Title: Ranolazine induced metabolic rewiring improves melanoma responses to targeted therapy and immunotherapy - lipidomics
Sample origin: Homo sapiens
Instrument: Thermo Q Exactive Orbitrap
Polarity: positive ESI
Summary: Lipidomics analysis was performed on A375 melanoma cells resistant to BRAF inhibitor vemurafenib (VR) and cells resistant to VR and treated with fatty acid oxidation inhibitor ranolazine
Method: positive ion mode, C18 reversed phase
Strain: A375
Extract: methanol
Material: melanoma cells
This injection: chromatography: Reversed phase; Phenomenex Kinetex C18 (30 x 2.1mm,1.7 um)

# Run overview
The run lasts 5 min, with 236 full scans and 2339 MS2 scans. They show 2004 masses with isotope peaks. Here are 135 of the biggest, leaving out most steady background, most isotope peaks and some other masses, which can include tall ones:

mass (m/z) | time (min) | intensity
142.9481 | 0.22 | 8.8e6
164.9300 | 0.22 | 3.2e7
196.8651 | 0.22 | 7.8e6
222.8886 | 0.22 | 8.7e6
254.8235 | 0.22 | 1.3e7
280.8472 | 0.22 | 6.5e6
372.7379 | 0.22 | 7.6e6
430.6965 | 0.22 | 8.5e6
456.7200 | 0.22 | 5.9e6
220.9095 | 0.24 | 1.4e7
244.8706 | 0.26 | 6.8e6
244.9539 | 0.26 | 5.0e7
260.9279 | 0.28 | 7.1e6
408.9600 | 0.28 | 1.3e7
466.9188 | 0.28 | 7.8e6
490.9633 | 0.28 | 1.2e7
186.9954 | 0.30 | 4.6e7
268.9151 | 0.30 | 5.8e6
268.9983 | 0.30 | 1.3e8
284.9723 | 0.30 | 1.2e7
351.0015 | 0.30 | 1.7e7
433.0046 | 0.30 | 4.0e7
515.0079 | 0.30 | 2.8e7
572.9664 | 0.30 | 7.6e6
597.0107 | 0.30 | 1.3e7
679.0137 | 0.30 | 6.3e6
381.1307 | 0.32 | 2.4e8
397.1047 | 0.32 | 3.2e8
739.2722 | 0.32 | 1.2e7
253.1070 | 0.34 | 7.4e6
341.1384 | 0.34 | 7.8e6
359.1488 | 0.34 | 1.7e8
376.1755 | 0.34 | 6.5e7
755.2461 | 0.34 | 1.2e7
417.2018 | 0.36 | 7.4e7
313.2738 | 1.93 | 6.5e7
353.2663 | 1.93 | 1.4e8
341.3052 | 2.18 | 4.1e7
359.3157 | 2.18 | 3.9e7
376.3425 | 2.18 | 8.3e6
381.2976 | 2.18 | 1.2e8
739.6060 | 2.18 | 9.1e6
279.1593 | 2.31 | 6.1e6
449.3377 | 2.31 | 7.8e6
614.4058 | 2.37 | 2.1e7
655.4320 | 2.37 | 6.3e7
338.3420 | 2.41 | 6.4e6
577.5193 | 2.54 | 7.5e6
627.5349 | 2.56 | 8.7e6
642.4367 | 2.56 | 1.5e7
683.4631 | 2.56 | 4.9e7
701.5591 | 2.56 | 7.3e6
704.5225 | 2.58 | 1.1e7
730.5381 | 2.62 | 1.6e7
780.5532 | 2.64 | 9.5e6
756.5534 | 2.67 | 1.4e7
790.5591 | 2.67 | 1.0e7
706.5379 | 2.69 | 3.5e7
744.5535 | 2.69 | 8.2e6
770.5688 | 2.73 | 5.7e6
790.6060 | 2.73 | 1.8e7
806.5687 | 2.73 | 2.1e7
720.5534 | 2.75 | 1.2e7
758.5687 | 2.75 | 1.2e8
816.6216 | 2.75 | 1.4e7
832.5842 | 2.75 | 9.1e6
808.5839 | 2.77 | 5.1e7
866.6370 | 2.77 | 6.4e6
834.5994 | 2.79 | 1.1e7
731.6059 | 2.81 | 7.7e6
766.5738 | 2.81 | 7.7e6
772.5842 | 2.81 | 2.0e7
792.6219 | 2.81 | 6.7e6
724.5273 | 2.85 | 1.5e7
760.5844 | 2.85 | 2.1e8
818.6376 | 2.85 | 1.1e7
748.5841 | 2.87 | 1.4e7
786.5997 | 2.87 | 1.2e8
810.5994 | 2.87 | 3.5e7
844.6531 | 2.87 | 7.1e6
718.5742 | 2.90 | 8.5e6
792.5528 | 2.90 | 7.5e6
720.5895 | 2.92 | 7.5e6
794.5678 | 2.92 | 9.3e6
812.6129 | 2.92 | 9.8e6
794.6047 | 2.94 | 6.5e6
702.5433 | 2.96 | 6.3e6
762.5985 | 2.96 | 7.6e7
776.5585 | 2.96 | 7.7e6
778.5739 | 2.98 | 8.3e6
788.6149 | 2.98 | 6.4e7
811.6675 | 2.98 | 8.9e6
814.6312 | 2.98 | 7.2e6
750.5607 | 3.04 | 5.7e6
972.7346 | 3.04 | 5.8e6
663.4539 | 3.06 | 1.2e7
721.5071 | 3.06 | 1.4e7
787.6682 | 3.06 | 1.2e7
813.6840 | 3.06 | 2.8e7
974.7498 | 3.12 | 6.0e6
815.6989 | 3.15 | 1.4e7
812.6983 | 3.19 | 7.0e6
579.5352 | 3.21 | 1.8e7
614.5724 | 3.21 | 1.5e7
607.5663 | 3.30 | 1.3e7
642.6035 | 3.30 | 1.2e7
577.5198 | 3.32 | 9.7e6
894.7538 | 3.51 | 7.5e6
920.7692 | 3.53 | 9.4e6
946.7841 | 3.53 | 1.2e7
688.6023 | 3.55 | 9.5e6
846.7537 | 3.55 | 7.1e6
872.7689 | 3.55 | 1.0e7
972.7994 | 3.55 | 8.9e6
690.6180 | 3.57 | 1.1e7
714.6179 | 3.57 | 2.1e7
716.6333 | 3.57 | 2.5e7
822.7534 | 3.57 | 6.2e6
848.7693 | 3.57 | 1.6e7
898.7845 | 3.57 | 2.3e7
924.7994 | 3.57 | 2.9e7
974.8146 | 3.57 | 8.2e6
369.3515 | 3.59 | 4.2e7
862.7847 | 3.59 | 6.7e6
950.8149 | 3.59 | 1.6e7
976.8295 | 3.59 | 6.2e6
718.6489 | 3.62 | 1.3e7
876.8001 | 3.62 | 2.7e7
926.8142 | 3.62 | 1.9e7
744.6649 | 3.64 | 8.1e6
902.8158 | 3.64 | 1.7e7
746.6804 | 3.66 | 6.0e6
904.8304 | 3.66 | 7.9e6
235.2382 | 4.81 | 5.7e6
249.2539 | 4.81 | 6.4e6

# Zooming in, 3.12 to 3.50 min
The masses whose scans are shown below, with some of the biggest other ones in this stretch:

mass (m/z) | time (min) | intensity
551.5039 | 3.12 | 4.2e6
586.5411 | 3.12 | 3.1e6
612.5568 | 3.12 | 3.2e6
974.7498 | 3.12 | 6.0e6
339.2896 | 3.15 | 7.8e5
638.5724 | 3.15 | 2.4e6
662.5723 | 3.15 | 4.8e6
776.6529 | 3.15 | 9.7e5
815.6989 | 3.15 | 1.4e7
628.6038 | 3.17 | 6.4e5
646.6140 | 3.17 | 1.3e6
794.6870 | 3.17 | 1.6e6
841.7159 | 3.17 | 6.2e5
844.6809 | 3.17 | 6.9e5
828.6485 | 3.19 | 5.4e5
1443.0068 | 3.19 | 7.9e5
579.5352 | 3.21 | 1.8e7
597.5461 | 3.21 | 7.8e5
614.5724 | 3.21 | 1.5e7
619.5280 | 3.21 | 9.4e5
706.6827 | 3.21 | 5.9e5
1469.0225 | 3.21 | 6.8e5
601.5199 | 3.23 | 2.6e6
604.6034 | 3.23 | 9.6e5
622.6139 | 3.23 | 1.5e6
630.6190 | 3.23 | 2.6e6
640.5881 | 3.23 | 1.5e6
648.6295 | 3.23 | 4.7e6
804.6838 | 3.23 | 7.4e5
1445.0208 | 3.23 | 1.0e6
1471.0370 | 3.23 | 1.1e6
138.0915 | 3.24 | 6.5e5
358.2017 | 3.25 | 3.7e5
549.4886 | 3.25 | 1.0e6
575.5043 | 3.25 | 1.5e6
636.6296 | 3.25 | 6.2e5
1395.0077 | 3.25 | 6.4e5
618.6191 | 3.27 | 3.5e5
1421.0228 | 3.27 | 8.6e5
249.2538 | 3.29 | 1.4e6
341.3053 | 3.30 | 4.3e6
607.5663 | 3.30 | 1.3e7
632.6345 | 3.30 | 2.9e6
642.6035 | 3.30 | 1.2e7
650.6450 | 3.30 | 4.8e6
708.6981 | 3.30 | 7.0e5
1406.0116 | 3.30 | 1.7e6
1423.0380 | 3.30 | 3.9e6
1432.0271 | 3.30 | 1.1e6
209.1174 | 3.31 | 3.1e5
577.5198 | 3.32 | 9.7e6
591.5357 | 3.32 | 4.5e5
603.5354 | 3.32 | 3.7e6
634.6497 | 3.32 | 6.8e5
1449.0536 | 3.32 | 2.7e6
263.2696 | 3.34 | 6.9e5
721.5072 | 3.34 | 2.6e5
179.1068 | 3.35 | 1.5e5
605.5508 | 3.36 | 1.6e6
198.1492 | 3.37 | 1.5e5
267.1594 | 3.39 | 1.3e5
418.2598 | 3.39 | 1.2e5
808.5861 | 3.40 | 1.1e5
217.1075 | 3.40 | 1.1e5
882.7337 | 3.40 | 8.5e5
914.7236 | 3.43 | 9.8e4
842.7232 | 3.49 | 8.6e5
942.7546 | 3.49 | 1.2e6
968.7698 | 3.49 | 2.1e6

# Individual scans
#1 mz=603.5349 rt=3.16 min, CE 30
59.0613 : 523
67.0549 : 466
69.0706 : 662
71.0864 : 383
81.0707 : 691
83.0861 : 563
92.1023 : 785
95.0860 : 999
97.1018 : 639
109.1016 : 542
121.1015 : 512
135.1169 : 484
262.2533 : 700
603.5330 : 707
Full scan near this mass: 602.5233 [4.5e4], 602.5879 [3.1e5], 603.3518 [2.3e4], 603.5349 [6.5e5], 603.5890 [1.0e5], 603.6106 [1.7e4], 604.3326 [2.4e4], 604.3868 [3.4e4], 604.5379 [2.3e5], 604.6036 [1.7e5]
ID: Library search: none. No confident formula. Small ions: 135.1169 C10H15+, 121.1015 C9H13+, 109.1016 C8H13+, 97.1018 C7H13+, 95.0860 C7H11+, 83.0861 C6H11+, 81.0707 C6H9+, 71.0864 C5H11+, 69.0706 C5H9+, 67.0549 C5H7+, 59.0613 C2H7N2+.

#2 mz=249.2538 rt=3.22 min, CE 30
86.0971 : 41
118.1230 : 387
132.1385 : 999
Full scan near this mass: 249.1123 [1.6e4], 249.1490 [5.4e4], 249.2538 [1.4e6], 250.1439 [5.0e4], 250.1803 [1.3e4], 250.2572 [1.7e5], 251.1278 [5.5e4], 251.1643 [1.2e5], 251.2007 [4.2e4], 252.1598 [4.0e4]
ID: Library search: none. No confident formula. Small ions: 132.1385 C7H18NO+, 118.1230 C6H16NO+.

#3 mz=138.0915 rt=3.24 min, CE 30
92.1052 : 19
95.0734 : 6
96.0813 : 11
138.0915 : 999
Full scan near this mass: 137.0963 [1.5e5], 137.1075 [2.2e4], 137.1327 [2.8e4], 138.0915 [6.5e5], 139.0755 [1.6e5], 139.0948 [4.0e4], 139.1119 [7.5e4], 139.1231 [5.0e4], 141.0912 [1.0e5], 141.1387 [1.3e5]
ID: Ion formula probably C8H12NO+.

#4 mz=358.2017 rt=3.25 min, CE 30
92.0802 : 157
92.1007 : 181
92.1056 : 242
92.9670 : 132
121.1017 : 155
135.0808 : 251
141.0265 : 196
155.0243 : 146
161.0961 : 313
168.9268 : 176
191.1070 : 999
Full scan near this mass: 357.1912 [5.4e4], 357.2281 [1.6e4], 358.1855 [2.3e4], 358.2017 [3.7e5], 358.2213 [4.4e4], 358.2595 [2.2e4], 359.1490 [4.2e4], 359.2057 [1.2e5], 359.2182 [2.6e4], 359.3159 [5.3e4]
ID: Likely Bisphenol A diglycidyl ether, CC(C)(c1ccc(OCC2CO2)cc1)c1ccc(OCC2CO2)cc1 or a close isomer (C21H24O4, [M+NH4]+).
Possible structures for C21H24O4 [M+NH4]+ (probability): Bisphenol A diglycidyl ether, CC(C)(c1ccc(OCC2CO2)cc1)c1ccc(OCC2CO2)cc1 40% | other 60%
Peaks: 191.1070 C12H15O2+ | 161.0961 C11H13O+ | 135.0808 C9H11O+ | 121.1017 C9H13+

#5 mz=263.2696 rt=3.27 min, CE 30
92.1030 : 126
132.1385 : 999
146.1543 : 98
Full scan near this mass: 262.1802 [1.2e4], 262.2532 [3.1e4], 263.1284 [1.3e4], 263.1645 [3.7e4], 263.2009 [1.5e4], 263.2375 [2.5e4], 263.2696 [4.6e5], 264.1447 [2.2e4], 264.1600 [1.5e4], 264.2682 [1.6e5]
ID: Ion formula probably C14H35N2O2+. This scan alone may not settle the call.
Peaks: 146.1543 C8H20NO+ | 132.1385 C7H18NO+

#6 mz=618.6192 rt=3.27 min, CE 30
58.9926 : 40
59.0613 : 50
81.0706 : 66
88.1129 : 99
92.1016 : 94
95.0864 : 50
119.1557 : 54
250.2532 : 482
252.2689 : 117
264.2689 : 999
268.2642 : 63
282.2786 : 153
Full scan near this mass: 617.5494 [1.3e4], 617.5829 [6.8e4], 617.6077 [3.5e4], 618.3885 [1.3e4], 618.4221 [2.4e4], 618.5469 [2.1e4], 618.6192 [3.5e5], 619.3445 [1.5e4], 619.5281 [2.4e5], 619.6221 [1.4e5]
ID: Fragments are those of a ceramide. Mass fits Cer 41:1;O2, C41H81NO3, as [M+H-H2O]+.
Peaks: 268.2642 C17H34NO+ | 264.2689 C18H34N+ | 252.2689 C17H34N+ | 250.2532 C17H32N+ | 95.0864 C7H11+ | 88.1129 C5H14N+ | 81.0706 C6H9+

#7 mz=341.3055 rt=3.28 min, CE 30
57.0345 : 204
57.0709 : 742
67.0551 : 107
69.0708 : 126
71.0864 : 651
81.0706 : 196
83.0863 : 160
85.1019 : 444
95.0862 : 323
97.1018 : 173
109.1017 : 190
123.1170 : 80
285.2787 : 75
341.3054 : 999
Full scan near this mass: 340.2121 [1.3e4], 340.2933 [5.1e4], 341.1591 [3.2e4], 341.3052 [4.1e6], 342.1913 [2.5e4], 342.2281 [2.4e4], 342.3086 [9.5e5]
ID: Composition C21H41O3+; not identified further. Likely class: Glycerolipids. Possibly formed in the source.
Peaks: 341.3054 precursor | 123.1170 C9H15+ | 109.1017 C8H13+ | 97.1018 C7H13+ | 95.0862 C7H11+ | 85.1019 C6H13+ | 83.0863 C6H11+ | 81.0706 C6H9+ | 71.0864 C5H11+ | 69.0708 C5H9+ | 67.0551 C5H7+ | 57.0709 C4H9+ | 57.0345 C3H5O+

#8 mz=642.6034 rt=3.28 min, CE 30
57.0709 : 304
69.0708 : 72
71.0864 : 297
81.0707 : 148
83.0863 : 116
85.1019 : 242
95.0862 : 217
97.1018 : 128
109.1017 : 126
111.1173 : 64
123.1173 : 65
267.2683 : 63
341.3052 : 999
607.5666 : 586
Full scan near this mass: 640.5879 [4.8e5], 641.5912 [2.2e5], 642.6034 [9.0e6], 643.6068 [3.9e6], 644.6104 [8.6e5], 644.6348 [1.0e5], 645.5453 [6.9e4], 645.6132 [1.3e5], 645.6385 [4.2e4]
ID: diacylglycerol; DG 18:0_18:0; C39H76O5; [M+NH4]+.
Peaks: 607.5666 C39H75O4+ | 341.3052 C21H41O3+ | 267.2683 C18H35O+ | 123.1173 C9H15+ | 111.1173 C8H15+ | 109.1017 C8H13+ | 97.1018 C7H13+ | 95.0862 C7H11+ | 85.1019 C6H13+ | 83.0863 C6H11+ | 81.0707 C6H9+ | 71.0864 C5H11+ | 69.0708 C5H9+ | 57.0709 C4H9+

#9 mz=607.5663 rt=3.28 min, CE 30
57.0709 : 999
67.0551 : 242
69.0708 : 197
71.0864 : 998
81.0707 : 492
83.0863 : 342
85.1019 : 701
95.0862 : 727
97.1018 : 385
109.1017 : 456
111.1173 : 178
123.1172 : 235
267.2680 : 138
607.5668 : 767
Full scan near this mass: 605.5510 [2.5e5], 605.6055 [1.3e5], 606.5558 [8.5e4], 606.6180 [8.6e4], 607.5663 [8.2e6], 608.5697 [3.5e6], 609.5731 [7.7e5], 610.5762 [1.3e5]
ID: Appears at about the same time as scan 8, and together they fit one molecule, C39H76O5, as [M+NH4]+ there and [M+H-H2O]+ here. That would make the ion C39H75O4+.
Peaks: 607.5668 precursor | 123.1172 C9H15+ | 111.1173 C8H15+ | 109.1017 C8H13+ | 97.1018 C7H13+ | 95.0862 C7H11+ | 85.1019 C6H13+ | 83.0863 C6H11+ | 81.0707 C6H9+ | 71.0864 C5H11+ | 69.0708 C5H9+ | 67.0551 C5H7+ | 57.0709 C4H9+

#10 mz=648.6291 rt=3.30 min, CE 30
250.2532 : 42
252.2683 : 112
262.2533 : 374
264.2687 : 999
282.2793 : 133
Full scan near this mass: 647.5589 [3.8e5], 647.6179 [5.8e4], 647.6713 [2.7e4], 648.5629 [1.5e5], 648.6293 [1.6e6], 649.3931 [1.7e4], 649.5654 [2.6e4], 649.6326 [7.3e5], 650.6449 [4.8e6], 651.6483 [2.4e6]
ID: Fragments are those of a ceramide. Mass fits Cer 42:2;O2, C42H81NO3, as [M+H]+. Only the total of carbons and double bonds is known.
Peaks: 282.2793 C18H36NO+ | 264.2687 C18H34N+ | 262.2533 C18H32N+ | 250.2532 C17H32N+

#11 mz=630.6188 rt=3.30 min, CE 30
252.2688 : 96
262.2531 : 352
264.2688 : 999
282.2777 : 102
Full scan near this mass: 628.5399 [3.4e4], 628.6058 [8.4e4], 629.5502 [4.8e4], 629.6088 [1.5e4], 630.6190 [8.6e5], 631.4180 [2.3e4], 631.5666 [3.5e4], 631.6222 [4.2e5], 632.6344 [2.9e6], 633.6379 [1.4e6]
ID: Comes out with scan 10, and the two masses fit one molecule, C42H81NO3, as [M+H]+ there and [M+H-H2O]+ here. Cer 42:2;O2, C42H81NO3, [M+H-H2O]+; ceramide by its class-specific fragments.
Peaks: 264.2688 C18H34N+ | 262.2531 C18H32N+ | 252.2688 C17H34N+

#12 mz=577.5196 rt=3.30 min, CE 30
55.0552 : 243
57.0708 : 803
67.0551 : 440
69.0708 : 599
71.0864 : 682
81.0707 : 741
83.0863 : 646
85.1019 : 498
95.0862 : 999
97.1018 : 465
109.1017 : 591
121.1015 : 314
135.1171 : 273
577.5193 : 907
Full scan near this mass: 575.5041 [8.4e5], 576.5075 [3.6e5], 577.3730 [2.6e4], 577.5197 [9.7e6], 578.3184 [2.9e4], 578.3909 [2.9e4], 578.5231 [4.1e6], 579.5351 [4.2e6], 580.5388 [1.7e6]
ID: Composition C37H69O4+; not identified further.
Peaks: 577.5193 precursor | 135.1171 C10H15+ | 121.1015 C9H13+ | 109.1017 C8H13+ | 97.1018 C7H13+ | 95.0862 C7H11+ | 85.1019 C6H13+ | 83.0863 C6H11+ | 81.0707 C6H9+ | 71.0864 C5H11+ | 69.0708 C5H9+ | 67.0551 C5H7+ | 57.0708 C4H9+ | 55.0552 C4H7+

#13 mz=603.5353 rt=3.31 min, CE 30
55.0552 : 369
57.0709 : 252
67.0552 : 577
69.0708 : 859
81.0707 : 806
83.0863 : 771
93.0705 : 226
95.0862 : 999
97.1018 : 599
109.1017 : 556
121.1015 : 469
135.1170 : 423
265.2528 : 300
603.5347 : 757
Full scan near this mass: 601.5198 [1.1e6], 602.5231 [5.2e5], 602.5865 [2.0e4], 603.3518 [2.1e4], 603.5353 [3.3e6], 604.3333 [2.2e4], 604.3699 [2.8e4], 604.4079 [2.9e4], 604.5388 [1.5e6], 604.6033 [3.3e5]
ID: Composition C39H71O4+; not identified further.
Peaks: 603.5347 precursor | 265.2528 C18H33O+ | 135.1170 C10H15+ | 121.1015 C9H13+ | 109.1017 C8H13+ | 97.1018 C7H13+ | 95.0862 C7H11+ | 93.0705 C7H9+ | 83.0863 C6H11+ | 81.0707 C6H9+ | 69.0708 C5H9+ | 67.0552 C5H7+ | 57.0709 C4H9+ | 55.0552 C4H7+

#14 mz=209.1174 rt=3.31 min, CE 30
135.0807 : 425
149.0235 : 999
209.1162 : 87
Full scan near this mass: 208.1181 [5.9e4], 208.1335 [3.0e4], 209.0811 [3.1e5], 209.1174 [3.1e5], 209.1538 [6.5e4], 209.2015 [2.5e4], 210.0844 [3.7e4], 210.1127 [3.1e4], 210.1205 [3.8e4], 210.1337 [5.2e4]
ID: Composition C12H17O3+; not identified further. Much of the strong signal is not assigned to this ion. The spectrum may be mixed.

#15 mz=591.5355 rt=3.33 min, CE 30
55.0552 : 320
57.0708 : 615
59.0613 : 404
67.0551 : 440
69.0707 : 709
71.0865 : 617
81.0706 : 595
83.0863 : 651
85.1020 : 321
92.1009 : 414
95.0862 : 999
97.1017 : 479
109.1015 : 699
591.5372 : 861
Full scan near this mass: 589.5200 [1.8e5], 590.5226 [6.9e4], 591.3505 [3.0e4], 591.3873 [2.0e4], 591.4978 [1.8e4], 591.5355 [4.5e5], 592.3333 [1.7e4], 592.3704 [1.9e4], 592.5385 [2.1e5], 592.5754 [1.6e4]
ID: Composition C38H71O4+; not identified further. Likely class: Glycerolipids.
Peaks: 591.5372 precursor | 109.1015 C8H13+ | 97.1017 C7H13+ | 95.0862 C7H11+ | 85.1020 C6H13+ | 83.0863 C6H11+ | 81.0706 C6H9+ | 71.0865 C5H11+ | 69.0707 C5H9+ | 67.0551 C5H7+ | 57.0708 C4H9+ | 55.0552 C4H7+

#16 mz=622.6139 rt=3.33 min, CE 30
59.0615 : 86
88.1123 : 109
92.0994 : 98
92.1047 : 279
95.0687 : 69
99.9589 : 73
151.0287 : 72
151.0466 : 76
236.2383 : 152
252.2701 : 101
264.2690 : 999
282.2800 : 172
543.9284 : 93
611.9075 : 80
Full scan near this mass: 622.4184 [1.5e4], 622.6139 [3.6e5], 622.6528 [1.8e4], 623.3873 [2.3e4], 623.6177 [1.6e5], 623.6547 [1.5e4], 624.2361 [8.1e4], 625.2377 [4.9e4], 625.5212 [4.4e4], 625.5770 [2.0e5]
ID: [M+H]+ of Cer 18:1;O2/22:0, C40H79NO3 (rule-based lipid annotation).
Peaks: 282.2800 C18H36NO+ | 264.2690 C18H34N+ | 252.2701 C17H34N+ | 236.2383 C16H30N+ | 88.1123 C5H14N+

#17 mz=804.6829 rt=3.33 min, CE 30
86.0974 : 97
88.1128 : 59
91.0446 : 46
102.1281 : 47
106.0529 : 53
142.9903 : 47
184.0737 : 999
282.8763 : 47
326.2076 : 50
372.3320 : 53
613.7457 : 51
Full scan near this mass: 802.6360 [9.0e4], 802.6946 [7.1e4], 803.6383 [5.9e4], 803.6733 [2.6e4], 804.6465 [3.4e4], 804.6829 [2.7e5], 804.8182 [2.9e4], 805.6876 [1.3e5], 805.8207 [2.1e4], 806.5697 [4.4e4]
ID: Level 3: PC O-38:0 | C46H94NO7P | [M+H]+.
Peaks: 184.0737 C5H15NO4P+ | 142.9903 C5H4O3P+ | 102.1281 C6H16N+ | 88.1128 C5H14N+ | 86.0974 C5H12N+

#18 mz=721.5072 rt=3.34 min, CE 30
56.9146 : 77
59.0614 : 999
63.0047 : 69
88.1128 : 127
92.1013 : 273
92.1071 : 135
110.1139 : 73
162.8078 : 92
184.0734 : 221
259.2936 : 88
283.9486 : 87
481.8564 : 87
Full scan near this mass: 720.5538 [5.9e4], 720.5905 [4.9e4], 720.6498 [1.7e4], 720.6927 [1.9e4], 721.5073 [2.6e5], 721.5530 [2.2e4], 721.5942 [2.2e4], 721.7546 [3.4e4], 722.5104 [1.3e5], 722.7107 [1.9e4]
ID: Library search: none. No confident formula. Small ions: 88.1128 C5H14N+, 59.0614 C2H7N2+.

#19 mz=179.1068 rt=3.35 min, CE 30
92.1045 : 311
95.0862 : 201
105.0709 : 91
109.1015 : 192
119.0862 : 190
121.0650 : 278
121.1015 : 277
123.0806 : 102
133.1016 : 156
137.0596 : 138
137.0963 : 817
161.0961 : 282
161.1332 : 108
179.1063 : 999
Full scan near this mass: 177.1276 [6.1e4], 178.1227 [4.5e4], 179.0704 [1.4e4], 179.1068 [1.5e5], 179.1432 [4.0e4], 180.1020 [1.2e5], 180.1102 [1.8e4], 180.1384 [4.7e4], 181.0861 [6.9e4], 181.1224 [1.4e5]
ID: Ion C11H15O2+, likely [M+H]+ of C11H14O2; structure open. Likely class: Organooxygen compounds.
Possible structures for C11H14O2 [M+H]+ (probability): 3-acetyl-2,4,4-trimethylcyclohexa-2,5-dien-1-one, CC(=O)C1=C(C)C(=O)C=CC1(C)C 16% | 2,6-dimethyl-6-(2-oxopropyl)cyclohexa-2,4-dien-1-one, CC(=O)CC1(C)C=CC=C(C)C1=O 10% | 5-acetyl-4,6,6-trimethylcyclohexa-2,4-dien-1-one, CC(=O)C1=C(C)C=CC(=O)C1(C)C 7% | other 67%
Peaks: 179.1063 precursor | 161.0961 C11H13O+ | 137.0963 C9H13O+ | 137.0596 C8H9O2+ | 133.1016 C10H13+ | 123.0806 C8H11O+ | 121.1015 C9H13+ | 121.0650 C8H9O+ | 119.0862 C9H11+ | 109.1015 C8H13+ | 105.0709 C8H9+ | 95.0862 C7H11+

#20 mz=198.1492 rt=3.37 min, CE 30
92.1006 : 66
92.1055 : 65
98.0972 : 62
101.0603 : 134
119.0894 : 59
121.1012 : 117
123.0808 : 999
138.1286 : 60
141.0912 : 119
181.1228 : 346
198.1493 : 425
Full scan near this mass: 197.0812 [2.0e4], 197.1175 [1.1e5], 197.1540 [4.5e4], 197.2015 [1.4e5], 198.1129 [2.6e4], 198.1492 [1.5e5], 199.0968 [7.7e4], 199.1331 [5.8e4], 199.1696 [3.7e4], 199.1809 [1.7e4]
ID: Composition C11H20NO2+; not identified further.
Peaks: 198.1493 precursor | 181.1228 C11H17O2+ | 141.0912 C8H13O2+ | 138.1286 C9H16N+ | 123.0808 C8H11O+ | 121.1012 C9H13+ | 101.0603 C5H9O2+ | 98.0972 C6H12N+

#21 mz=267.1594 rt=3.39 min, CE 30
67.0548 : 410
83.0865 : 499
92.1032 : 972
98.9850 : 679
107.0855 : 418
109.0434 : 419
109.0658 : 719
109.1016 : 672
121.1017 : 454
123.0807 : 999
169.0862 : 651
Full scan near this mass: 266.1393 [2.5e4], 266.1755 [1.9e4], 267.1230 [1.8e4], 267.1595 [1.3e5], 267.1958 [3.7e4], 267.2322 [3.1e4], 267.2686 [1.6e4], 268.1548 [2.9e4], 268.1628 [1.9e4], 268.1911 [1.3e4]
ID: Composition C15H23O4+; not identified further.
Peaks: 169.0862 C9H13O3+ | 123.0807 C8H11O+ | 121.1017 C9H13+ | 109.1016 C8H13+ | 109.0658 C7H9O+ | 107.0855 C8H11+ | 83.0865 C6H11+ | 67.0548 C5H7+

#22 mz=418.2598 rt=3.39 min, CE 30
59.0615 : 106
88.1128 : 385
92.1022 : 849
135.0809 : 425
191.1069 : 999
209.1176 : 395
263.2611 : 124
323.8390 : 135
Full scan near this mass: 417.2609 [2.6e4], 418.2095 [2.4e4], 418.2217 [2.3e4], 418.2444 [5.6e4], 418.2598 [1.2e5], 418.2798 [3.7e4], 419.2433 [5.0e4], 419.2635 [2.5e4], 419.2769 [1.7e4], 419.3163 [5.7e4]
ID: Composition C24H36NO5+; not identified further.
Peaks: 209.1176 C12H17O3+ | 191.1069 C12H15O2+ | 135.0809 C9H11O+

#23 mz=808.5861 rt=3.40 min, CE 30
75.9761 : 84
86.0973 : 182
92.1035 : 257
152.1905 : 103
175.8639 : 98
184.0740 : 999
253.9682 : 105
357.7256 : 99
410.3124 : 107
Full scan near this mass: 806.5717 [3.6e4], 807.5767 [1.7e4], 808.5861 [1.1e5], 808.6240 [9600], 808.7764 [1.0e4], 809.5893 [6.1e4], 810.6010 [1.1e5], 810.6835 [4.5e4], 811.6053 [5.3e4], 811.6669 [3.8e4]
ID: Composition C44H84NNaO8P+; not identified further. Likely class: Glycerophospholipids. Another ion of the same compound would help confirm this.
Peaks: 86.0973 C5H12N+

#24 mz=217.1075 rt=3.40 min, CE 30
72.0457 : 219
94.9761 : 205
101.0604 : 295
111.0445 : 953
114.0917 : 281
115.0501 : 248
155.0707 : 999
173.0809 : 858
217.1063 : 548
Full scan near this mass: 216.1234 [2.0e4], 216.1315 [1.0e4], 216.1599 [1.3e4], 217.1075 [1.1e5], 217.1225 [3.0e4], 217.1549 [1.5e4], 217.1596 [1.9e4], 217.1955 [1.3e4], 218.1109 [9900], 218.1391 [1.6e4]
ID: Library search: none. No confident formula. Small ions: 101.0604 C5H9O2+.

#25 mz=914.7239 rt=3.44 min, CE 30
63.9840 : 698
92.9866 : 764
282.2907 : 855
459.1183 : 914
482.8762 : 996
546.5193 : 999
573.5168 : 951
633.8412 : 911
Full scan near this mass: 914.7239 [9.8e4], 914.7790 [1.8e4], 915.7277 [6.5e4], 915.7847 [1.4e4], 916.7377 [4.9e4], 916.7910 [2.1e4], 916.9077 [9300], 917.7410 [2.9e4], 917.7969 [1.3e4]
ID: Composition C57H97NNaO6+; not identified further. Another ion of the same compound would help confirm this.

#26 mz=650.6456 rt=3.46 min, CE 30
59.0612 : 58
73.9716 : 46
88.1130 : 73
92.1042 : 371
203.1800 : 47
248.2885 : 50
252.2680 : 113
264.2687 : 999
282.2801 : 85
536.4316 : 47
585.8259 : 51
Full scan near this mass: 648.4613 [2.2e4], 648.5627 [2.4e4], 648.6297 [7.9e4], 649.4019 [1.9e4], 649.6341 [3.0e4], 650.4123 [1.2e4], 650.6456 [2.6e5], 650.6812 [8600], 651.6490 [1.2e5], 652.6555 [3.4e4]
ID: [M+H]+ of Cer 18:1;O2/24:0, C42H83NO3 (rule-based lipid annotation).
Peaks: 282.2801 C18H36NO+ | 264.2687 C18H34N+ | 203.1800 C15H23+ | 88.1130 C5H14N+

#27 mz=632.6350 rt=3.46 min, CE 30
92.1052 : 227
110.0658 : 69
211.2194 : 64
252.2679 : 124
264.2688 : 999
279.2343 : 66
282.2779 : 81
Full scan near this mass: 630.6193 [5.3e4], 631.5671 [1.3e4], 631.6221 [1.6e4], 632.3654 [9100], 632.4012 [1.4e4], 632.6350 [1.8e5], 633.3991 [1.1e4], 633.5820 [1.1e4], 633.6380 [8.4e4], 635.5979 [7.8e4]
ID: ceramide; Cer 18:1;O2/24:0; C42H83NO3; [M+H-H2O]+.
Peaks: 279.2343 C18H31O2+ | 264.2688 C18H34N+

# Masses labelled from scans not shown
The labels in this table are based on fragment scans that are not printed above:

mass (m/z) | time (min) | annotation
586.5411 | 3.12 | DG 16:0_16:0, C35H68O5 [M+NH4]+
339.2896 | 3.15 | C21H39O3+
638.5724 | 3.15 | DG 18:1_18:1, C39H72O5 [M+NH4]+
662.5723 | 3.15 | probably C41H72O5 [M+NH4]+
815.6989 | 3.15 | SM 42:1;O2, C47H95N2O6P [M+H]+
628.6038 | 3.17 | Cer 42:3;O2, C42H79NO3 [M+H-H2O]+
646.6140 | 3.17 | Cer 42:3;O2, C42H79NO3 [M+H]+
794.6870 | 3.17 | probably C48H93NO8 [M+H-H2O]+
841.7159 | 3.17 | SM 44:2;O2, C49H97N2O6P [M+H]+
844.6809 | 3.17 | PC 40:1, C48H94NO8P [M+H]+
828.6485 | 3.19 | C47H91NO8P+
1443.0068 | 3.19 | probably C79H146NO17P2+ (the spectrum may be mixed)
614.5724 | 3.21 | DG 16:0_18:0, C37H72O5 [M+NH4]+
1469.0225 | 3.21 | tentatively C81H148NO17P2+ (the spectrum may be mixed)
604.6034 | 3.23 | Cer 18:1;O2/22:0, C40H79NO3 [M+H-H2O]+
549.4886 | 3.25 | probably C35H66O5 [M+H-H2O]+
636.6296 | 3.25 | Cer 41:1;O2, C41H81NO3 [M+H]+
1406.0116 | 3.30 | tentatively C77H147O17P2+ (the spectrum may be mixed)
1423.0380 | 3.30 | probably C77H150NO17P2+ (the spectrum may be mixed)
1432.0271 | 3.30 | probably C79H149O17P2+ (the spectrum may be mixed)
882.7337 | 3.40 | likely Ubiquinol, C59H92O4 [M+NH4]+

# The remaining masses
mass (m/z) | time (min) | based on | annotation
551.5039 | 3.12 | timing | probably [M+H-H2O]+ of the molecule that gives 586.5411 (DG 16:0_16:0)
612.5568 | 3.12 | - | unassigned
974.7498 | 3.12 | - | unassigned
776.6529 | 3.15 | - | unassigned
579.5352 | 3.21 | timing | probably [M+H-H2O]+ of the molecule that gives 614.5724 (DG 16:0_18:0)
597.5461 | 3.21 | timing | probably [M+H]+ of the molecule that gives 614.5724 (DG 16:0_18:0)
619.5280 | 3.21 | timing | probably [M+Na]+ of the molecule that gives 614.5724 (DG 16:0_18:0)
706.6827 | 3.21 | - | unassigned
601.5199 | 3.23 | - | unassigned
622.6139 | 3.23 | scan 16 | Cer 18:1;O2/22:0, C40H79NO3 [M+H]+
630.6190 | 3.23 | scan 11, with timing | probably [M+H-H2O]+ of the molecule that gives 648.6295 (Cer 42:2;O2)
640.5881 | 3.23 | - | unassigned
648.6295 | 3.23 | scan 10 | Cer 42:2;O2, C42H81NO3 [M+H]+
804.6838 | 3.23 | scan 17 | PC O-38:0, C46H94NO7P [M+H]+
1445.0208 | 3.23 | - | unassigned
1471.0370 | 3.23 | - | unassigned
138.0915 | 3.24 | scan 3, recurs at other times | tentatively C8H12NO+ (perhaps background, or a peak's tail)
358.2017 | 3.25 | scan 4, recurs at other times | likely Bisphenol A diglycidyl ether or an isomer, C21H24O4 [M+NH4]+, usually a lab contaminant (perhaps background, or a peak's tail)
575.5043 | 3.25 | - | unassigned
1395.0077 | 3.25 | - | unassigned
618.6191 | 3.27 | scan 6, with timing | probably [M+H-H2O]+ of the molecule that gives 636.6296 (Cer 41:1;O2)
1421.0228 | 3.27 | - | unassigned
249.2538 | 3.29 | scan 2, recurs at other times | unassigned (perhaps background, or a peak's tail)
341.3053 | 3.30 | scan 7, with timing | C21H41O3+, probably an in-source fragment of the molecule that gives 642.6035 (DG 18:0_18:0)
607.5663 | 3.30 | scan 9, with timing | probably [M+H-H2O]+ of the molecule that gives 642.6035 (DG 18:0_18:0)
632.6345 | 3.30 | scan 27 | Cer 18:1;O2/24:0, C42H83NO3 [M+H-H2O]+
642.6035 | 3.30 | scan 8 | DG 18:0_18:0, C39H76O5 [M+NH4]+
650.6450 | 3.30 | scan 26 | Cer 18:1;O2/24:0, C42H83NO3 [M+H]+
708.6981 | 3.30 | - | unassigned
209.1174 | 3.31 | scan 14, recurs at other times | probably C12H17O3+ (the spectrum may be mixed) (perhaps background, or a peak's tail)
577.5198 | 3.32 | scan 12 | C37H69O4+
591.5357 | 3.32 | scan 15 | C38H71O4+
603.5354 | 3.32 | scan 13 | C39H71O4+
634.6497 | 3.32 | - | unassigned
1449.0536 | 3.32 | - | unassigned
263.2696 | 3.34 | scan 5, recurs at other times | tentatively C14H35N2O2+ (perhaps background, or a peak's tail)
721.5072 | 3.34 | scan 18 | unassigned
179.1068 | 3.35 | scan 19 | probably C11H14O2 [M+H]+
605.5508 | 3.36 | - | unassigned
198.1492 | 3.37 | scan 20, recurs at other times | C11H20NO2+ (perhaps background, or a peak's tail)
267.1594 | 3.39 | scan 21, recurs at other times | C15H23O4+ (perhaps background, or a peak's tail)
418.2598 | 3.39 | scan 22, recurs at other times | C24H36NO5+ (perhaps background, or a peak's tail)
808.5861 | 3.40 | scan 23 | probably C44H84NNaO8P+
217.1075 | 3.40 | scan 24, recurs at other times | unassigned (perhaps background, or a peak's tail)
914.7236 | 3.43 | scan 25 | probably C57H97NNaO6+
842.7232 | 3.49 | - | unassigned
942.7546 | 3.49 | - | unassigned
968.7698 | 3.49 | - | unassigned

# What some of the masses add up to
- At 3.12 min, 2 masses probably come from one molecule, DG 16:0_16:0 (C35H68O5): 586.5411 [M+NH4]+ and 551.5039 [M+H-H2O]+.
- At 3.21 min, 4 masses probably come from one molecule, DG 16:0_18:0 (C37H72O5): 614.5724 [M+NH4]+, 597.5461 [M+H]+, 619.5280 [M+Na]+ and 579.5352 [M+H-H2O]+.
- At 3.23 min, 2 masses probably come from one molecule, Cer 42:2;O2 (C42H81NO3): 648.6295 [M+H]+ and 630.6190 [M+H-H2O]+.
- At 3.25 min, 2 masses probably come from one molecule, Cer 41:1;O2 (C41H81NO3): 636.6296 [M+H]+ and 618.6191 [M+H-H2O]+.
- At 3.30 min, 3 masses probably come from one molecule, DG 18:0_18:0 (C39H76O5): 642.6035 [M+NH4]+, 607.5663 [M+H-H2O]+ and 341.3053 fragment.